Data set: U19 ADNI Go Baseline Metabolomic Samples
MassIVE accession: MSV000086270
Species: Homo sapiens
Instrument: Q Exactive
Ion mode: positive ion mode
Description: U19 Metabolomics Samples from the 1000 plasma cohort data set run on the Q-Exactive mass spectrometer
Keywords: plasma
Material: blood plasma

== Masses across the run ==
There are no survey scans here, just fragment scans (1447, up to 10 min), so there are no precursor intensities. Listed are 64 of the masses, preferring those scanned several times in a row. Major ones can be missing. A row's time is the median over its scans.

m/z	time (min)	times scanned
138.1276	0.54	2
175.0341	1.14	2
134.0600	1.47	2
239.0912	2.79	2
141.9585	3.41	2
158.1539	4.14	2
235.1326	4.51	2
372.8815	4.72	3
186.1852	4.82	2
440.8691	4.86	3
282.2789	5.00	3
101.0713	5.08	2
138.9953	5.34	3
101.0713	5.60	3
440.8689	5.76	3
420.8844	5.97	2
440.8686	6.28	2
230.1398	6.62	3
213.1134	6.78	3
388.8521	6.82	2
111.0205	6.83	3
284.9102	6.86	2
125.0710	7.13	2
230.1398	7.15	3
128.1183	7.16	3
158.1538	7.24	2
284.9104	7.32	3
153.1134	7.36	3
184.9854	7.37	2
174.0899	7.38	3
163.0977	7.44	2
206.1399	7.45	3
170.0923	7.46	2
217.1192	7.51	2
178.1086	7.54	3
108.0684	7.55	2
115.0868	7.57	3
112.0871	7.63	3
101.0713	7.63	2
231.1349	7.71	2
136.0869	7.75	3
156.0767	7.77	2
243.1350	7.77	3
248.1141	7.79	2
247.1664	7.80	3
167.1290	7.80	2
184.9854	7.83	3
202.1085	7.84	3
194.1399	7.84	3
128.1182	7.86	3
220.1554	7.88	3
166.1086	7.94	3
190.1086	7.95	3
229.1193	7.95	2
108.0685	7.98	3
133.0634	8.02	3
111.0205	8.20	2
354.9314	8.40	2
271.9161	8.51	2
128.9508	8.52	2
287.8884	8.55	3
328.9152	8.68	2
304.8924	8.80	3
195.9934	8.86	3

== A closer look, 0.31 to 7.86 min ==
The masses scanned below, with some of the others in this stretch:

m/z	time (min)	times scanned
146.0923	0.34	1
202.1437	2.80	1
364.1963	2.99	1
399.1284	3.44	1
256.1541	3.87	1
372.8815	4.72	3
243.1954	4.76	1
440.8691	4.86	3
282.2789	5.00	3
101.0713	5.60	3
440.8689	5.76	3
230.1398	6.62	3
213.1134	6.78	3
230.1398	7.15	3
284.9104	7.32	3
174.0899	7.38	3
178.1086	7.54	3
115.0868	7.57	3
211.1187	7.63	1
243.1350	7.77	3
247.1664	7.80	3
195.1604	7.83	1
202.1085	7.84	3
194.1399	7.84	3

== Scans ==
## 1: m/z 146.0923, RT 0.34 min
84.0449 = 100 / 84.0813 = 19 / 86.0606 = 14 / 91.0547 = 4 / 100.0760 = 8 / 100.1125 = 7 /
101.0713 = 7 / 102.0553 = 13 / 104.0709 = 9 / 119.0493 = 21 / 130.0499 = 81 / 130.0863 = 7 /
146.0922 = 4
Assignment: Likely formula C5H11N3O2 ([M+H]+, ion C5H12N3O2+). Likely class: Carboxylic acids and derivatives.
Structure candidates for C5H11N3O2 [M+H]+, most likely first: 37% 4-guanidinobutanoic acid, NC(N)=NCCCC(=O)O; 63% not listed
Peaks: m/z 84.0449 C4H6NO+ (loss of CH6N2O); m/z 86.0606 C4H8NO+ (loss of CH4N2O); m/z 101.0713 C4H9N2O+ (loss of CH3NO); m/z 102.0553 C4H8NO2+ (loss of CH4N2); m/z 104.0709 C4H10NO2+ (loss of CH2N2); m/z 146.0922 C5H12N3O2+ precursor

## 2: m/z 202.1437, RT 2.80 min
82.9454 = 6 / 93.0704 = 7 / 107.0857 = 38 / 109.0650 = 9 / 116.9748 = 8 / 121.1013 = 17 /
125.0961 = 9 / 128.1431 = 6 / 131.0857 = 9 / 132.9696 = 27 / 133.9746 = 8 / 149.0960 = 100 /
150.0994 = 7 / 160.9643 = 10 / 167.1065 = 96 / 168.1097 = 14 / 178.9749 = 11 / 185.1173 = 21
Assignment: Likely formula C10H16O3 ([M+NH4]+, ion C10H20NO3+).
Structure candidates for C10H16O3 [M+NH4]+, most likely first: 9% 7-hydroxy-2,7-dimethyl-3-oxabicyclo[4.2.1]nonan-4-one, CC1OC(=O)CC2CC1CC2(C)O; 9% CC1(O)CCC2CC(=O)OC2(C)C1; 9% CC(=O)CCCCC1CCC(=O)O1 (in silico); 73% not listed
Peaks: m/z 93.0704 C7H9+; m/z 107.0857 C8H11+; m/z 109.0650 C7H9O+; m/z 121.1013 C9H13+; m/z 125.0961 C8H13O+ (loss of C2H7NO2); m/z 131.0857 C10H11+; m/z 149.0960 C10H13O+ (loss of 2 H2O + NH3); m/z 167.1065 C10H15O2+ (loss of H2O + NH3); m/z 185.1173 C10H17O3+ (loss of NH3)

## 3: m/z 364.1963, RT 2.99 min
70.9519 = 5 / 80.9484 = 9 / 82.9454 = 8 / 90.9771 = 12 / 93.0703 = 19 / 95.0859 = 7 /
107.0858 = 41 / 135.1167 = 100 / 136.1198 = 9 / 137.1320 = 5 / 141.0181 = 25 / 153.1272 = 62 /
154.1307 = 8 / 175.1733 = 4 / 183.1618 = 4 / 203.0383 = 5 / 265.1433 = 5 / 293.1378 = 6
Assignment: Likely formula C16H26O8 ([M+NH4]+, ion C16H30NO8+).
Peaks: m/z 93.0703 C7H9+; m/z 95.0859 C7H11+; m/z 107.0858 C8H11+; m/z 135.1167 C10H15+; m/z 137.1320 C10H17+; m/z 141.0181 C6H5O4+; m/z 153.1272 C10H17O+; m/z 265.1433 C15H21O4+; m/z 293.1378 C16H21O5+

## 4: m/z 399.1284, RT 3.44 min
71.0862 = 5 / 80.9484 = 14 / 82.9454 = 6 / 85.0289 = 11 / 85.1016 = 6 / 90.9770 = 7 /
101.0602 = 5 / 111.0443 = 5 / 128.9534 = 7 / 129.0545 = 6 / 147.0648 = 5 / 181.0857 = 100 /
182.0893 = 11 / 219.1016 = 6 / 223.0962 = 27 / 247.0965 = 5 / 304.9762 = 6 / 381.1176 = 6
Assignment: Composition C18H23O10+; not identified further.
Peaks: m/z 71.0862 C5H11+; m/z 85.0289 C4H5O2+; m/z 85.1016 C6H13+; m/z 101.0602 C5H9O2+; m/z 111.0443 C6H7O2+; m/z 129.0545 C6H9O3+; m/z 147.0648 C6H11O4+; m/z 181.0857 C10H13O3+; m/z 219.1016 C13H15O3+; m/z 223.0962 C12H15O4+; m/z 247.0965 C14H15O4+; m/z 381.1176 C18H21O9+ (loss of H2O)

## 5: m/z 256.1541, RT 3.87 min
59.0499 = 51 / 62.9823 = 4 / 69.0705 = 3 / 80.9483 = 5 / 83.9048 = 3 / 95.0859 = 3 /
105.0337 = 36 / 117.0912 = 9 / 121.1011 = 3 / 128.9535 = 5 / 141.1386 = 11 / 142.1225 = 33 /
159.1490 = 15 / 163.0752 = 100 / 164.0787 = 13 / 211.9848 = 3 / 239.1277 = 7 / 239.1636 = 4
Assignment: Composition C13H22NO4+; not identified further.
Peaks: m/z 59.0499 C3H7O+; m/z 105.0337 C7H5O+; m/z 117.0912 C6H13O2+; m/z 163.0752 C10H11O2+; m/z 239.1277 C13H19O4+ (loss of NH3)

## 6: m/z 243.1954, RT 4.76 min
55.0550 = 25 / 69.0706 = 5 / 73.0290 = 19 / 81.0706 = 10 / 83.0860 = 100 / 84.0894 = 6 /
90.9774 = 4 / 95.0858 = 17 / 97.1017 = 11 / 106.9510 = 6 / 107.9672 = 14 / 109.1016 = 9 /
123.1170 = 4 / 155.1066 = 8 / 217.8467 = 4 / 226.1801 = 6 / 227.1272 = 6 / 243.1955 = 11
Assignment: Likely formula C14H26O3 ([M+H]+, ion C14H27O3+).
Structure candidates for C14H26O3 [M+H]+, most likely first: 10% 11-hydroxyundecyl prop-2-enoate, C=CC(=O)OCCCCCCCCCCCO; 90% not listed
Peaks: m/z 55.0550 C4H7+; m/z 69.0706 C5H9+; m/z 73.0290 C3H5O2+; m/z 81.0706 C6H9+; m/z 83.0860 C6H11+; m/z 95.0858 C7H11+; m/z 97.1017 C7H13+; m/z 109.1016 C8H13+; m/z 155.1066 C9H15O2+ (loss of C5H12O); m/z 243.1955 C14H27O3+ precursor

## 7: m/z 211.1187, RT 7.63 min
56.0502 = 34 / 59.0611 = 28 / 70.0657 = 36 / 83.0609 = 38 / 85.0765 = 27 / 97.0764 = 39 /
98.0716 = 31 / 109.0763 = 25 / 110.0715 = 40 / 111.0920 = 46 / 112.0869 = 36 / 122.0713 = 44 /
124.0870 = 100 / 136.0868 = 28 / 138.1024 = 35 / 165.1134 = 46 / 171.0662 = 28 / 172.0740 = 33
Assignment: Composition C9H15N4O2+; not identified further. This ion alone may not settle the call.
Peaks: m/z 56.0502 C3H6N+; m/z 59.0611 C2H7N2+; m/z 70.0657 C4H8N+; m/z 83.0609 C4H7N2+; m/z 85.0765 C4H9N2+; m/z 97.0764 C5H9N2+; m/z 98.0716 C4H8N3+; m/z 109.0763 C6H9N2+; m/z 110.0715 C5H8N3+; m/z 111.0920 C6H11N2+; m/z 112.0869 C5H10N3+ (loss of C4H5NO2); m/z 122.0713 C6H8N3+ (loss of C3H7NO2); m/z 124.0870 C6H10N3+ (loss of C3H5NO2); m/z 136.0868 C7H10N3+ (loss of C2H5NO2); m/z 138.1024 C7H12N3+ (loss of C2H3NO2); m/z 165.1134 C8H13N4+ (loss of CH2O2)

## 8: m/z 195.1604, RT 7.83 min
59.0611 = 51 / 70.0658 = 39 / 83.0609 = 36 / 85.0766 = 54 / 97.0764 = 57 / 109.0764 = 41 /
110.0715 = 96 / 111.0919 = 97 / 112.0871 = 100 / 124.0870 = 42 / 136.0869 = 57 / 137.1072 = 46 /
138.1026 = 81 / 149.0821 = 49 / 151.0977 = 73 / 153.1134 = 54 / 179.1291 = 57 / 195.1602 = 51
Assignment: Tentative composition C10H19N4+.
Peaks: m/z 59.0611 C2H7N2+; m/z 70.0658 C4H8N+; m/z 83.0609 C4H7N2+; m/z 85.0766 C4H9N2+; m/z 97.0764 C5H9N2+ (loss of C5H10N2); m/z 109.0764 C6H9N2+ (loss of C4H10N2); m/z 110.0715 C5H8N3+ (loss of C5H11N); m/z 111.0919 C6H11N2+ (loss of C4H8N2); m/z 112.0871 C5H10N3+ (loss of C5H9N); m/z 124.0870 C6H10N3+ (loss of C4H9N); m/z 136.0869 C7H10N3+ (loss of C3H9N); m/z 137.1072 C8H13N2+ (loss of C2H6N2); m/z 138.1026 C7H12N3+ (loss of C3H7N); m/z 151.0977 C7H11N4+ (loss of C3H8); m/z 153.1134 C7H13N4+ (loss of C3H6); m/z 179.1291 C9H15N4+ (loss of CH4); m/z 195.1602 C10H19N4+ precursor

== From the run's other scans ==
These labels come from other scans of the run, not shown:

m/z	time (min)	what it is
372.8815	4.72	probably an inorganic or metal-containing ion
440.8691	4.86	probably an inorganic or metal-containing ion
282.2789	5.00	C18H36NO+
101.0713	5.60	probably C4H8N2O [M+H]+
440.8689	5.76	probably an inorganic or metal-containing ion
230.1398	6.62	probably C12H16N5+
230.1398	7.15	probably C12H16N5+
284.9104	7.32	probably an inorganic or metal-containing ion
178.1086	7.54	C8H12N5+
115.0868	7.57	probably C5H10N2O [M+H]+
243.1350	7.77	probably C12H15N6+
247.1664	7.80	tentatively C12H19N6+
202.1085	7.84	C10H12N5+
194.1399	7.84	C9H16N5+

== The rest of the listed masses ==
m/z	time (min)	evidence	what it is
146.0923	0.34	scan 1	probably C5H11N3O2 [M+H]+
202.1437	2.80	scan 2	probably C10H16O3 [M+NH4]+
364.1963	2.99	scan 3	probably C16H26O8 [M+NH4]+
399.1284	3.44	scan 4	C18H23O10+
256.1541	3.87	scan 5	C13H22NO4+
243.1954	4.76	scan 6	probably C14H26O3 [M+H]+
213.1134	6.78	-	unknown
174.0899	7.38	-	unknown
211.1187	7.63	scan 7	probably C9H15N4O2+
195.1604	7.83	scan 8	tentatively C10H19N4+